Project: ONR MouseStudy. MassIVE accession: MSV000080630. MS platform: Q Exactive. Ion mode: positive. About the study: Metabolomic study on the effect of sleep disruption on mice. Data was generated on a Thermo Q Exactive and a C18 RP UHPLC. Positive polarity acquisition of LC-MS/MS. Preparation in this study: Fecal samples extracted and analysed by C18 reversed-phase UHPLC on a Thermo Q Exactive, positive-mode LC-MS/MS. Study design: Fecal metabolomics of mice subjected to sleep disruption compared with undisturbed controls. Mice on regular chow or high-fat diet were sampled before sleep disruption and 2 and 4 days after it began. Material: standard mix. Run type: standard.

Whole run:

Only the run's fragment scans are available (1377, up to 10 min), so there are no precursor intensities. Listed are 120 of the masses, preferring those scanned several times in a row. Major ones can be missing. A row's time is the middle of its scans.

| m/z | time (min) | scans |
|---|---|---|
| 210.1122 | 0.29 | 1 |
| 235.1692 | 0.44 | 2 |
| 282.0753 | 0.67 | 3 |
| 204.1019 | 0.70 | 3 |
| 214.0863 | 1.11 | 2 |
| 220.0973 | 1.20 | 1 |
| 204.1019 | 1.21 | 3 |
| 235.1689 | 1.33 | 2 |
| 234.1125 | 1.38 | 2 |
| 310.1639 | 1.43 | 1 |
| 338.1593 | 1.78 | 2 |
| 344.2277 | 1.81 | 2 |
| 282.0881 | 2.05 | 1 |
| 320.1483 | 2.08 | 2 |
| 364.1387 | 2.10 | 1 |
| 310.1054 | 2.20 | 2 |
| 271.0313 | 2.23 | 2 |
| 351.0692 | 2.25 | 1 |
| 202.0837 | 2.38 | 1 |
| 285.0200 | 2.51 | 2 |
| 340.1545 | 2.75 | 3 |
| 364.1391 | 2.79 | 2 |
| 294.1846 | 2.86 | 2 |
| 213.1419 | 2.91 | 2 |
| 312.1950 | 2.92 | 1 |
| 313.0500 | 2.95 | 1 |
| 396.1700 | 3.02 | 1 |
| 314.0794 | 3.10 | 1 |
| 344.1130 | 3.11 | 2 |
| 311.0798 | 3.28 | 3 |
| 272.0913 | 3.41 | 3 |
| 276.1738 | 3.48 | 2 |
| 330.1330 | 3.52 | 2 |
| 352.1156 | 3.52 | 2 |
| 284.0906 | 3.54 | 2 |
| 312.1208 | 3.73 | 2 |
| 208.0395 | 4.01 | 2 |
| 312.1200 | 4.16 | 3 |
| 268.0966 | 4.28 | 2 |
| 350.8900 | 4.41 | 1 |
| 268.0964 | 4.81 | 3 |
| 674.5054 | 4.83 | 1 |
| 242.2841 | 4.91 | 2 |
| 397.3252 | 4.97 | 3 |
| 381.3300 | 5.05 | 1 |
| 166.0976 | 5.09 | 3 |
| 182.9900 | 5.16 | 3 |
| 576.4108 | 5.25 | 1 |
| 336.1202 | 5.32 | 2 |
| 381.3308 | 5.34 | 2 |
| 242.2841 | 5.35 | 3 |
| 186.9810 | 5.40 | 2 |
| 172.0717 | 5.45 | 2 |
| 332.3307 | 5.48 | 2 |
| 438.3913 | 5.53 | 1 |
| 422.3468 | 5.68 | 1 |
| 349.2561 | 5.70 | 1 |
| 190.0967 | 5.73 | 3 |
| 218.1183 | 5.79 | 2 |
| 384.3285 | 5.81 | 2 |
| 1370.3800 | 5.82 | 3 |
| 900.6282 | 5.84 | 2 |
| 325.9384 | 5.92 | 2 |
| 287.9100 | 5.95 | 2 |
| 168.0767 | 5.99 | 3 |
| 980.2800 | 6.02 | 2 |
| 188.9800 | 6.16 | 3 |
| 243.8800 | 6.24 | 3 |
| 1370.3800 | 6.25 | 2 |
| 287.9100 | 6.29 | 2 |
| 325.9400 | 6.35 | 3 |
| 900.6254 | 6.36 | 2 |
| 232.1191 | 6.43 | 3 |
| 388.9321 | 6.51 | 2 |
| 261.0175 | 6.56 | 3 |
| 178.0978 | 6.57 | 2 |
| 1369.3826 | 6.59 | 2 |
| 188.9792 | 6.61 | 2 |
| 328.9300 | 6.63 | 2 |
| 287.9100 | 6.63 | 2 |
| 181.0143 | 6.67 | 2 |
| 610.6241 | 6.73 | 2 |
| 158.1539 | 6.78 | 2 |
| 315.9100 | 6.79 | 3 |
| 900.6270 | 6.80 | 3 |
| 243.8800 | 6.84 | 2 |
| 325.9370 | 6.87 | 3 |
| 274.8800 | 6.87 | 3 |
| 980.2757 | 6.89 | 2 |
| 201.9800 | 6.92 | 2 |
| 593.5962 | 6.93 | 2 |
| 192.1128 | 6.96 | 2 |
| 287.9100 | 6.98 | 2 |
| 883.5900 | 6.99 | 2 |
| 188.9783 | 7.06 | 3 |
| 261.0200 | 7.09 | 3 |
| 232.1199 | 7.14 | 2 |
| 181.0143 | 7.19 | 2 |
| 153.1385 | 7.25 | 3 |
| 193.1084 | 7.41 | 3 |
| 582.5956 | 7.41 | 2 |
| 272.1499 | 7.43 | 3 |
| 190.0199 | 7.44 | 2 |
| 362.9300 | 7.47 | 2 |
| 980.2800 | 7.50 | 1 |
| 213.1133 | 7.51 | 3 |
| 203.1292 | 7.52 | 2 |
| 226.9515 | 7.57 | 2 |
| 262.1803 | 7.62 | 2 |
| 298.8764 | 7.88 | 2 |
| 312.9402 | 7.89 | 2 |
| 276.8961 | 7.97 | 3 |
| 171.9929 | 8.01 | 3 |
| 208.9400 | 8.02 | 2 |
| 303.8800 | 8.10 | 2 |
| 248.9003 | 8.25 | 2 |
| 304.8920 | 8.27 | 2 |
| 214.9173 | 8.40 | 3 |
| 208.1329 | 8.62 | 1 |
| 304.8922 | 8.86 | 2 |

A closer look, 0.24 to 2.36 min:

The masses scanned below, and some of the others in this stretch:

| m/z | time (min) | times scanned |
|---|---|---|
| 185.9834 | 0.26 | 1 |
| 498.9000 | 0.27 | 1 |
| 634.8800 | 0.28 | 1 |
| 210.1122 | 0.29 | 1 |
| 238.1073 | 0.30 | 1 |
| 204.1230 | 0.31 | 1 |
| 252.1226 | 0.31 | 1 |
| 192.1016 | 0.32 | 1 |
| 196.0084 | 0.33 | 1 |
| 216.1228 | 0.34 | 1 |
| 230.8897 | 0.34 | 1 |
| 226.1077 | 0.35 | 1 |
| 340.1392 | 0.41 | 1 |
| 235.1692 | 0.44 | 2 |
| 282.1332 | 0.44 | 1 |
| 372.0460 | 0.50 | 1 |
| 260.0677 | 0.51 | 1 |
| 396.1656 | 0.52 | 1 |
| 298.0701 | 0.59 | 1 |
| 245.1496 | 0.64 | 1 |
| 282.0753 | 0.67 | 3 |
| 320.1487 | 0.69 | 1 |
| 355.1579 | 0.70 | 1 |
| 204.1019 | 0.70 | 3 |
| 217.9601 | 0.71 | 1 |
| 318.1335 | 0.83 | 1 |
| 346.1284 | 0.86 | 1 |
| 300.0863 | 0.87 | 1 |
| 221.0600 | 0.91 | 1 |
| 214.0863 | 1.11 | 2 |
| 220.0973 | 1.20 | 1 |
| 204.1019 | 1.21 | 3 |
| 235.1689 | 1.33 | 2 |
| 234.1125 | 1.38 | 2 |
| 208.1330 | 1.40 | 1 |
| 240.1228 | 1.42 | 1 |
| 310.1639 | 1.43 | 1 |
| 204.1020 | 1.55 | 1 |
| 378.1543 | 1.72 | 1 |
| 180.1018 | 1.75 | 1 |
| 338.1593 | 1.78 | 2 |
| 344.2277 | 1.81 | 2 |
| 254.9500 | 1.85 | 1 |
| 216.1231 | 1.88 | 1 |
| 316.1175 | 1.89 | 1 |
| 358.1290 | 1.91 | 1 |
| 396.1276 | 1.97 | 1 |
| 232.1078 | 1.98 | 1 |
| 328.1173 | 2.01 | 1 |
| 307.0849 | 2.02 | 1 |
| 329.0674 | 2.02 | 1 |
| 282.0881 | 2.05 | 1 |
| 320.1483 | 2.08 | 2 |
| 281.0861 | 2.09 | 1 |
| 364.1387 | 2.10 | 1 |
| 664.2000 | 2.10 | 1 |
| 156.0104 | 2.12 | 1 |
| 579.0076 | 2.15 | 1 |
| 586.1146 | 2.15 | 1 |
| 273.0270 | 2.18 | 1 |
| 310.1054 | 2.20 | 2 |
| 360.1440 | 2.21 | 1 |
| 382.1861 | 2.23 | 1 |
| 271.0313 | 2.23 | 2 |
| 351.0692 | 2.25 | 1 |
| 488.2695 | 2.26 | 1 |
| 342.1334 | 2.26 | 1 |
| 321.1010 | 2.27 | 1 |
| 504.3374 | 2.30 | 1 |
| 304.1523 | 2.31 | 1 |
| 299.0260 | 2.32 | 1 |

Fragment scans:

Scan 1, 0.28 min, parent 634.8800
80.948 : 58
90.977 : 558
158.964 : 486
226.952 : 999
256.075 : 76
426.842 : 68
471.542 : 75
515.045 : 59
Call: Reads as salt cluster ion.

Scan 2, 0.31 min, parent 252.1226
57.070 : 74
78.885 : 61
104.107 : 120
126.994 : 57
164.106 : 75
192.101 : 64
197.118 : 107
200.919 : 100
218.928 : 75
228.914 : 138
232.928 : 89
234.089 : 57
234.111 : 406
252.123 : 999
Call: C13H18NO4+; most likely C13H17NO4 as [M+H]+. No structure assigned.
Ranked candidates for C13H17NO4 [M+H]+:
- CC1(C)CC(=O)C2=C(C1)NC(=O)C(CC(=O)O)C2 (13%)
- none of these (87%)
Fragment ions:
- 57.070 C4H9+
- 104.107 C5H14NO+
- 164.106 C10H14NO+ (C3H4O3 lost)
- 192.101 C11H14NO2+ (C2H4O2 lost)
- 197.118 C11H17O3+ (C2HNO lost)
- 234.089 C13H14O4+•
- 234.111 C13H16NO3+ (H2O lost)
- 252.123 C13H18NO4+ (precursor)

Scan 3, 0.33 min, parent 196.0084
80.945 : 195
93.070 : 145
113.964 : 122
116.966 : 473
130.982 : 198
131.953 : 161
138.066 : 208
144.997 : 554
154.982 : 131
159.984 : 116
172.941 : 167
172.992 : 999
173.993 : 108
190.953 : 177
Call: Reads as inorganic or metal-containing ion.

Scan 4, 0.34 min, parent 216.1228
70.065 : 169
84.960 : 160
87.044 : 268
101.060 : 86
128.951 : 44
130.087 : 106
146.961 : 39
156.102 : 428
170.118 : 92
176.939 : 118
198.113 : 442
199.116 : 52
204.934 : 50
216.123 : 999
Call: C10H18NO4+; most likely C10H17NO4 as [M+H]+. No structure assigned.
Fragment ions:
- 70.065 C4H8N+
- 87.044 C4H7O2+
- 101.060 C5H9O2+
- 130.087 C6H12NO2+ (C4H6O2 lost)
- 156.102 C8H14NO2+ (C2H4O2 lost)
- 170.118 C9H16NO2+ (CH2O2 lost)
- 198.113 C10H16NO3+ (H2O lost)
- 216.123 C10H18NO4+ (precursor)

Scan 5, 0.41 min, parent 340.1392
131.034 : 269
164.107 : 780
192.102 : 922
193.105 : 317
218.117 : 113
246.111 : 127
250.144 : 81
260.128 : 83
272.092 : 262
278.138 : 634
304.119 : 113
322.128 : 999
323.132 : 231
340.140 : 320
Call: Best ion formula, uncertain: C16H22NO7+.
Fragment ions:
- 131.034 C5H7O4+
- 164.107 C10H14NO+
- 192.102 C11H14NO2+
- 218.117 C13H16NO2+
- 246.111 C14H16NO3+ (C2H6O4 lost)
- 250.144 C14H20NO3+ (C2H2O4 lost)
- 260.128 C15H18NO3+ (CH4O4 lost)
- 272.092 C15H14NO4+
- 278.138 C15H20NO4+ (CH2O3 lost)
- 304.119 C16H18NO5+ (2 H2O lost)
- 322.128 C16H20NO6+ (H2O lost)
- 340.140 C16H22NO7+ (precursor)

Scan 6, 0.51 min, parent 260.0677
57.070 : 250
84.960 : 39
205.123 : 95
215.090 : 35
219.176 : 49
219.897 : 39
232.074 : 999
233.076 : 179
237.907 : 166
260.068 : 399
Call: Composition C12H15KNO3+; not identified further. This ion alone may not settle the call.
Fragment ions:
- 57.070 C4H9+
- 232.074 C11H15KNO2+ (CO lost)
- 260.068 C12H15KNO3+ (precursor)

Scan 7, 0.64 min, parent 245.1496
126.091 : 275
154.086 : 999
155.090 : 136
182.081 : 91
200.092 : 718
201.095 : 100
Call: Composition C11H21N2O4+; not identified further.
Fragment ions:
- 126.091 C7H12NO+
- 154.086 C8H12NO2+ (C3H9NO2 lost)
- 182.081 C9H12NO3+
- 200.092 C9H14NO4+ (C2H7N lost)

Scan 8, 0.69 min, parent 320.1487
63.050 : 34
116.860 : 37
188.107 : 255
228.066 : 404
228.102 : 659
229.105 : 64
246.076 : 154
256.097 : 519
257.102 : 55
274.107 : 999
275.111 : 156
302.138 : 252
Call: C17H22NO5+; most likely C17H21NO5 as [M+H]+. No structure assigned.
Fragment ions:
- 188.107 C12H14NO+
- 228.102 C14H14NO2+ (C3H8O3 lost)
- 246.076 C13H12NO4+ (C4H10O lost)
- 256.097 C15H14NO3+
- 274.107 C15H16NO4+ (C2H6O lost)
- 302.138 C17H20NO4+ (H2O lost)

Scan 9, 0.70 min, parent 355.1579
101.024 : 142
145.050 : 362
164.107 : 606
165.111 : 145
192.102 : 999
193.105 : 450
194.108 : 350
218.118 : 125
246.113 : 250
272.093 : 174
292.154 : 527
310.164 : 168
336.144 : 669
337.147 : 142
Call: Small ions: 101.024 C4H5O3+.

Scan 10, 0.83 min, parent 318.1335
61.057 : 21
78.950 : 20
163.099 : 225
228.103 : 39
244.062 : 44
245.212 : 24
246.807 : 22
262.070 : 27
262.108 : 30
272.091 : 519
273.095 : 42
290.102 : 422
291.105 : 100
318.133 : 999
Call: C17H20NO5+; most likely C17H19NO5 as [M+H]+. No structure assigned.
Fragment ions:
- 163.099 C10H13NO+•
- 228.103 C14H14NO2+ (C3H6O3 lost)
- 244.062 C13H10NO4+ (C4H10O lost)
- 262.070 C13H12NO5+ (C4H8 lost)
- 262.108 C14H16NO4+ (C3H4O lost)
- 272.091 C15H14NO4+ (C2H6O lost)
- 290.102 C15H16NO5+ (C2H4 lost)
- 318.133 C17H20NO5+ (precursor)

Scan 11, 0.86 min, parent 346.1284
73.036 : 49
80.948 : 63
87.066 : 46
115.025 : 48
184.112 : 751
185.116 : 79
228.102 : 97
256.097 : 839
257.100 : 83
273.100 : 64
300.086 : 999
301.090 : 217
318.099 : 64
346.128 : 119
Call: Best ion formula, uncertain: C18H20NO6+.
Fragment ions:
- 184.112 C13H14N+
- 228.102 C14H14NO2+
- 256.097 C15H14NO3+ (C3H6O3 lost)
- 300.086 C16H14NO5+ (C2H6O lost)
- 318.099 C16H16NO6+ (C2H4 lost)
- 346.128 C18H20NO6+ (precursor)

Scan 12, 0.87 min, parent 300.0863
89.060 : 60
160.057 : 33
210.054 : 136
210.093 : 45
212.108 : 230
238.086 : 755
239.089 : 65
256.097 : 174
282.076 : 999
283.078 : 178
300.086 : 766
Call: Composition C16H14NO5+; not identified further.
Fragment ions:
- 210.054 C13H8NO2+ (C3H6O3 lost)
- 210.093 C14H12NO+ (C2H2O4 lost)
- 212.108 C14H14NO+ (C2O4 lost)
- 238.086 C15H12NO2+ (CH2O3 lost)
- 256.097 C15H14NO3+ (CO2 lost)
- 282.076 C16H12NO4+ (H2O lost)
- 300.086 C16H14NO5+ (precursor)

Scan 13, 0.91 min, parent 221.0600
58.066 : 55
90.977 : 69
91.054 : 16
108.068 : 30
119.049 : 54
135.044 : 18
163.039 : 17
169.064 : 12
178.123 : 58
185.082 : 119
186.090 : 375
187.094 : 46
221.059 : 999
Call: C10H10ClN4+; most likely C10H9ClN4 as [M+H]+. No structure assigned.
Ranked candidates for C10H9ClN4 [M+H]+:
- 4-N-(5-chloropyrimidin-2-yl)benzene-1,4-diamine, Nc1ccc(Nc2ncc(Cl)cn2)cc1 (27%)
- Nc1ccc(Nc2nccc(Cl)n2)cc1 (in silico) (12%)
- 4-N-(6-chloropyridazin-3-yl)benzene-1,4-diamine, Nc1ccc(Nc2ccc(Cl)nn2)cc1 (3%)
- none of these (58%)
Fragment ions:
- 91.054 C7H7+
- 185.082 C10H9N4+ (HCl lost)
- 186.090 C10H10N4+•
- 221.059 C10H10ClN4+ (precursor)

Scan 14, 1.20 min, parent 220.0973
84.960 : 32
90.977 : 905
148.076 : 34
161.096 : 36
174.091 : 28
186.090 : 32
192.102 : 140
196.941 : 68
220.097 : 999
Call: Best ion formula, uncertain: C12H14NO3+.

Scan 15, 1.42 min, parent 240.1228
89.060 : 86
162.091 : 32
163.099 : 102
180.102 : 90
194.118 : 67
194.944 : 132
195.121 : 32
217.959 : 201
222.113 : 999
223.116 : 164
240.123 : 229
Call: C12H18NO4+; most likely C12H17NO4 as [M+H]+. No structure assigned.
Fragment ions:
- 89.060 C4H9O2+
- 163.099 C10H13NO+•
- 180.102 C10H14NO2+ (C2H4O2 lost)
- 194.118 C11H16NO2+ (CH2O2 lost)
- 222.113 C12H16NO3+ (H2O lost)
- 240.123 C12H18NO4+ (precursor)

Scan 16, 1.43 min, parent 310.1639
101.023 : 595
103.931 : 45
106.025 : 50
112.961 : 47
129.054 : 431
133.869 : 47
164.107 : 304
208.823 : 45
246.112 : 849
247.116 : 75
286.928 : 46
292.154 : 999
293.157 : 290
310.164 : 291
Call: Composition C16H24NO5+; not identified further.
Fragment ions:
- 101.023 C4H5O3+
- 129.054 C6H9O3+
- 164.107 C10H14NO+
- 246.112 C14H16NO3+
- 292.154 C16H22NO4+ (H2O lost)
- 310.164 C16H24NO5+ (precursor)

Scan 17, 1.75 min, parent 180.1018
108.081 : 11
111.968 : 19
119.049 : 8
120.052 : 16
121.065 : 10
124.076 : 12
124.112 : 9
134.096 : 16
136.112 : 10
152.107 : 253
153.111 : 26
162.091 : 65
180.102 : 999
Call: Composition C10H14NO2+; not identified further.
Fragment ions:
- 108.081 C7H10N+ (C3H4O2 lost)
- 124.076 C7H10NO+ (C3H4O lost)
- 134.096 C9H12N+ (CH2O2 lost)
- 136.112 C9H14N+ (CO2 lost)
- 152.107 C9H14NO+ (CO lost)
- 162.091 C10H12NO+ (H2O lost)
- 180.102 C10H14NO2+ (precursor)

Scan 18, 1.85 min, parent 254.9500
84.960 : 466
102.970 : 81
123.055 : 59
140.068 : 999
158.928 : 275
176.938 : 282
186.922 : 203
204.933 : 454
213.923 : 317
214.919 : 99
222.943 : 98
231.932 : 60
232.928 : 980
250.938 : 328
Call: Reads as inorganic or metal-containing ion.

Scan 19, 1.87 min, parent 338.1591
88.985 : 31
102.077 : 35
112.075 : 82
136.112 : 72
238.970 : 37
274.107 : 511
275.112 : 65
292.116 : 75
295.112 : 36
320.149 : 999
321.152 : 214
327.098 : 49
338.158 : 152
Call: C17H24NO6+; most likely C17H23NO6 as [M+H]+. No structure assigned.
Fragment ions:
- 112.075 C6H10NO+
- 136.112 C9H14N+
- 274.107 C15H16NO4+
- 292.116 C15H18NO5+ (C2H6O lost)
- 320.149 C17H22NO5+ (H2O lost)
- 338.158 C17H24NO6+ (precursor)

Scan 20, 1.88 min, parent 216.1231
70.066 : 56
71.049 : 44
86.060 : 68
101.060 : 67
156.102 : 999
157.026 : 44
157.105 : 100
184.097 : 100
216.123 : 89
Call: C10H18NO4+; most likely C10H17NO4 as [M+H]+. No structure assigned.
Fragment ions:
- 70.066 C4H8N+
- 71.049 C4H7O+
- 86.060 C4H8NO+
- 101.060 C5H9O2+
- 156.102 C8H14NO2+ (C2H4O2 lost)
- 184.097 C9H14NO3+ (CH4O lost)
- 216.123 C10H18NO4+ (precursor)

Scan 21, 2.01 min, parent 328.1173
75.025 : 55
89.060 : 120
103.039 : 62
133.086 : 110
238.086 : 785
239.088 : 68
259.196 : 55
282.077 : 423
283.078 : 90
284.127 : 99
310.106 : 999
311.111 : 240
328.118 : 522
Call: C18H18NO5+; most likely C18H17NO5 as [M+H]+. No structure assigned.
Fragment ions:
- 103.039 C4H7O3+
- 238.086 C15H12NO2+ (C3H6O3 lost)
- 282.077 C16H12NO4+ (C2H6O lost)
- 284.127 C17H18NO3+ (CO2 lost)
- 310.106 C18H16NO4+ (H2O lost)
- 328.118 C18H18NO5+ (precursor)

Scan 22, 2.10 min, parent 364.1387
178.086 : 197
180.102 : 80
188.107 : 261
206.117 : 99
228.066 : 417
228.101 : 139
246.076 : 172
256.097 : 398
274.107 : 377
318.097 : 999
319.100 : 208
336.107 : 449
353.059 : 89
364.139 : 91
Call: C18H22NO7+; most likely C18H21NO7 as [M+H]+. No structure assigned.
Fragment ions:
- 178.086 C10H12NO2+
- 180.102 C10H14NO2+
- 188.107 C12H14NO+
- 206.117 C12H16NO2+
- 228.066 C13H10NO3+
- 228.101 C14H14NO2+
- 246.076 C13H12NO4+
- 256.097 C15H14NO3+
- 274.107 C15H16NO4+ (C3H6O3 lost)
- 318.097 C16H16NO6+ (C2H6O lost)
- 336.107 C16H18NO7+ (C2H4 lost)
- 364.139 C18H22NO7+ (precursor)

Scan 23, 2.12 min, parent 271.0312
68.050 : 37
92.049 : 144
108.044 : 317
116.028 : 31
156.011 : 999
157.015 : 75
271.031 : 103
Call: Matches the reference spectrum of sulfamethizole. Formula C9H10N4O2S2, ion [M+H]+, structure Cc1nnc(NS(=O)(=O)c2ccc(N)cc2)s1. Belongs to Benzenoids > Benzene and substituted derivatives.
Fragment ions:
- 92.049 C6H6N+ from *c1ccc(N)cc1
- 108.044 C6H6NO+
- 116.028 C3H6N3S+
- 156.011 C6H6NO2S+ from *S(=O)(=O)c1ccc(N)cc1
- 271.031 C9H11N4O2S2+ (precursor)

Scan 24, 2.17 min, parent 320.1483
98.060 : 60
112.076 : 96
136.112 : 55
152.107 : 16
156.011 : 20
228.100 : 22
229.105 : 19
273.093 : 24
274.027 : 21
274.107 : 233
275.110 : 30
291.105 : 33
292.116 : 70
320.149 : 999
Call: C17H22NO5+; most likely C17H21NO5 as [M+H]+. No structure assigned.
Fragment ions:
- 98.060 C5H8NO+
- 112.076 C6H10NO+
- 136.112 C9H14N+
- 152.107 C9H14NO+
- 274.107 C15H16NO4+ (C2H6O lost)
- 292.116 C15H18NO5+ (C2H4 lost)
- 320.149 C17H22NO5+ (precursor)

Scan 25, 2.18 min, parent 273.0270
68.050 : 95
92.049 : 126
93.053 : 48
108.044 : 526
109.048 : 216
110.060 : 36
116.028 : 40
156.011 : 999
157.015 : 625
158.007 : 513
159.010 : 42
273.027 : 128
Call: Small ions: 92.049 C6H6N+, 68.050 C4H6N+.

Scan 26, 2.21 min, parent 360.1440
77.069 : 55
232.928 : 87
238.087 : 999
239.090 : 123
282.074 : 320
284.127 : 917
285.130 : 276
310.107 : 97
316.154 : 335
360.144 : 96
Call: C19H22NO6+; most likely C19H21NO6 as [M+H]+. No structure assigned.
Fragment ions:
- 238.087 C15H12NO2+
- 282.074 C16H12NO4+
- 284.127 C17H18NO3+ (C2H4O3 lost)
- 310.107 C18H16NO4+
- 316.154 C18H22NO4+ (CO2 lost)
- 360.144 C19H22NO6+ (precursor)

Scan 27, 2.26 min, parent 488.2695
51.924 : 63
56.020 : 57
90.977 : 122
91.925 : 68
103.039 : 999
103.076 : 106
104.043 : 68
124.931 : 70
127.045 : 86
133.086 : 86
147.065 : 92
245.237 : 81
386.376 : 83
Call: C20H42NO12+; most likely C20H38O12 as [M+NH4]+. No structure assigned. A better scan would help confirm this.
Fragment ions:
- 103.039 C4H7O3+
- 103.076 C5H11O2+
- 133.086 C6H13O3+
- 147.065 C6H11O4+

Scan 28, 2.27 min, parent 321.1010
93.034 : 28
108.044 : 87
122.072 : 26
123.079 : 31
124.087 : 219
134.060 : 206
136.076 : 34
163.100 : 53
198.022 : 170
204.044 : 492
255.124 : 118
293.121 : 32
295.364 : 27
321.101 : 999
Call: Tentative: N4-Acetylsulfamethazine (C14H16N4O3S, [M+H]+), CC(O)=Nc1ccc(S(=O)(=O)Nc2nc(C)cc(C)n2)cc1, or a close isomer. Class: Benzene and substituted derivatives.
Fragment ions:
- 122.072 C6H8N3+
- 124.087 C6H10N3+
- 134.060 C8H8NO+
- 136.076 C8H10NO+
- 198.022 C8H8NO3S+
- 204.044 C6H10N3O3S+
- 255.124 C14H15N4O+ (H2O2S lost)
- 321.101 C14H17N4O3S+ (precursor)

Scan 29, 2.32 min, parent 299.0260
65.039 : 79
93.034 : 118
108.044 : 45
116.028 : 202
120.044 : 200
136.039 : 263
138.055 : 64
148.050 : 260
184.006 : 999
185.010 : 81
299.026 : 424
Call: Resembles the [M+H]+ spectrum of sulfamethizole (Cc1nnc(NS(=O)(=O)c2ccc(N)cc2)s1, m/z 271.0318); the precursor differs by +CO. So [M+H]+ of C10H10N4O3S2. The formula is firmer than the structure.
Fragment ions:
- 65.039 C5H5+
- 93.034 C6H5O+
- 108.044 C6H6NO+
- 116.028 C3H6N3S+
- 120.044 C7H6NO+
- 136.039 C7H6NO2+
- 138.055 C7H8NO2+
- 148.050 C7H6N3O+
- 184.006 C7H6NO3S+
- 299.026 C10H11N4O3S2+ (precursor)

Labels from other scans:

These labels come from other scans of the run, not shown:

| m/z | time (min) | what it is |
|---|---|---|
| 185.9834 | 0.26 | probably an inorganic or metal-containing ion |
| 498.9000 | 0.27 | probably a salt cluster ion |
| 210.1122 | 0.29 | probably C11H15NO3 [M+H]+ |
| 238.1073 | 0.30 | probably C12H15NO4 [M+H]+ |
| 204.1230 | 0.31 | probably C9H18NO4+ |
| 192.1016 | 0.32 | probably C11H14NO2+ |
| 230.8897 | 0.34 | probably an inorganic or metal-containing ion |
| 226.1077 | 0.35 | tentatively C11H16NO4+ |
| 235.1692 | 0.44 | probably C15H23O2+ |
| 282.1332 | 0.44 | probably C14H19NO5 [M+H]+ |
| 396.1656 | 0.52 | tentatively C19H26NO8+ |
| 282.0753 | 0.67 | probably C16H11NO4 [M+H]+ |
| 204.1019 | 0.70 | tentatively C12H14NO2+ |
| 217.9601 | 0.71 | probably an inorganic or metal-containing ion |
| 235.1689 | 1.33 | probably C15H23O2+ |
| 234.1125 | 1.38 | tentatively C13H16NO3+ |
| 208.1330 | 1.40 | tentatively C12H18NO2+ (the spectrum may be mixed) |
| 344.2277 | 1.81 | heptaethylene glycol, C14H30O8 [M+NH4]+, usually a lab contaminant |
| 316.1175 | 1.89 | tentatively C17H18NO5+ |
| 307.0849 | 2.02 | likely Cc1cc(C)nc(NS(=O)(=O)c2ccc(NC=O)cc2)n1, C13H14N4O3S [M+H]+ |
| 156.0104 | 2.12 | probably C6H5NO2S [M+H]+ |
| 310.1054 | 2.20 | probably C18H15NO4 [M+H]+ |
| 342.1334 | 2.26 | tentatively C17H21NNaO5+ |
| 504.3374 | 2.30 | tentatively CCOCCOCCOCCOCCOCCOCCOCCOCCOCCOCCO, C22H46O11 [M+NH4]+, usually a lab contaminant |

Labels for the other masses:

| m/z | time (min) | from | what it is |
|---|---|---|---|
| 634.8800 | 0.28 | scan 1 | probably a salt cluster ion |
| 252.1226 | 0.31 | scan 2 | probably C13H17NO4 [M+H]+ |
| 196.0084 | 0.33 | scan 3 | probably an inorganic or metal-containing ion |
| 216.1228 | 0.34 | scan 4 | probably C10H17NO4 [M+H]+ |
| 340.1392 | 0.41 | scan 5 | tentatively C16H22NO7+ |
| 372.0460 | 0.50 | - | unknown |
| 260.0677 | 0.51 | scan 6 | probably C12H15KNO3+ |
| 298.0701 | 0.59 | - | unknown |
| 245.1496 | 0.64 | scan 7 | C11H21N2O4+ |
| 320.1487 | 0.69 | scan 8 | probably C17H21NO5 [M+H]+ |
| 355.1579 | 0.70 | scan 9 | unknown |
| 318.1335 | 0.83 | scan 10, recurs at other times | probably C17H19NO5 [M+H]+ (perhaps background, or a peak's tail) |
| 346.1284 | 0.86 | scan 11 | tentatively C18H20NO6+ |
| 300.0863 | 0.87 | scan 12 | C16H14NO5+ |
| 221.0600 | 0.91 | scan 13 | probably C10H9ClN4 [M+H]+ |
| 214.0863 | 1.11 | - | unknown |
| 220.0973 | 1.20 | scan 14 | tentatively C12H14NO3+ |
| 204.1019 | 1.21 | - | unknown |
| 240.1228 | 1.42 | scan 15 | probably C12H17NO4 [M+H]+ |
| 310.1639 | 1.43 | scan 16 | C16H24NO5+ |
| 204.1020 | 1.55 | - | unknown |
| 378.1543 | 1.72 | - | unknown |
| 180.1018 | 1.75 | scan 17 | C10H14NO2+ |
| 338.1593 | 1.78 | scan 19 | probably C17H23NO6 [M+H]+ |
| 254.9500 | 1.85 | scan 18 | probably an inorganic or metal-containing ion |
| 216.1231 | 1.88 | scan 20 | probably C10H17NO4 [M+H]+ |
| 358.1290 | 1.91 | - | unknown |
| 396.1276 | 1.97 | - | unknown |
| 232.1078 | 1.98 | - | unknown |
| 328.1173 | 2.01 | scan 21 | probably C18H17NO5 [M+H]+ |
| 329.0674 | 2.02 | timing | probably [M+Na]+ of the molecule that gives 307.0849 (likely Cc1cc(C)nc(NS(=O)(=O)c2ccc(NC=O)cc2)n1) |
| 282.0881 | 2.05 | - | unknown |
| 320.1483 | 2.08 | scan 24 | probably C17H21NO5 [M+H]+ |
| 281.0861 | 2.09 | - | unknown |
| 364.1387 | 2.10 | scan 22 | probably C18H21NO7 [M+H]+ |
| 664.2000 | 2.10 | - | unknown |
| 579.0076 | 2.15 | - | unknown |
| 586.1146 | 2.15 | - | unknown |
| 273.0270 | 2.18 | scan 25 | unknown |
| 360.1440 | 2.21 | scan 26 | probably C19H21NO6 [M+H]+ |
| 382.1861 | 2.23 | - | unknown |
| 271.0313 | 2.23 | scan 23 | putatively sulfamethizole, C9H10N4O2S2 [M+H]+, often an added standard |
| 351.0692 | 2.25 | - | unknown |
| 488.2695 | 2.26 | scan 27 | probably C20H38O12 [M+NH4]+ |
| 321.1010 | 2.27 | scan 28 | tentatively N4-Acetylsulfamethazine or an isomer, C14H16N4O3S [M+H]+ |
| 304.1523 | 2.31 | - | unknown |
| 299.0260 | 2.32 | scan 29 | probably C10H10N4O3S2 [M+H]+ |

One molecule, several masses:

- At 2.02 min, 2 masses probably come from one molecule, likely Cc1cc(C)nc(NS(=O)(=O)c2ccc(NC=O)cc2)n1 (C13H14N4O3S): 307.0849 [M+H]+ and 329.0674 [M+Na]+.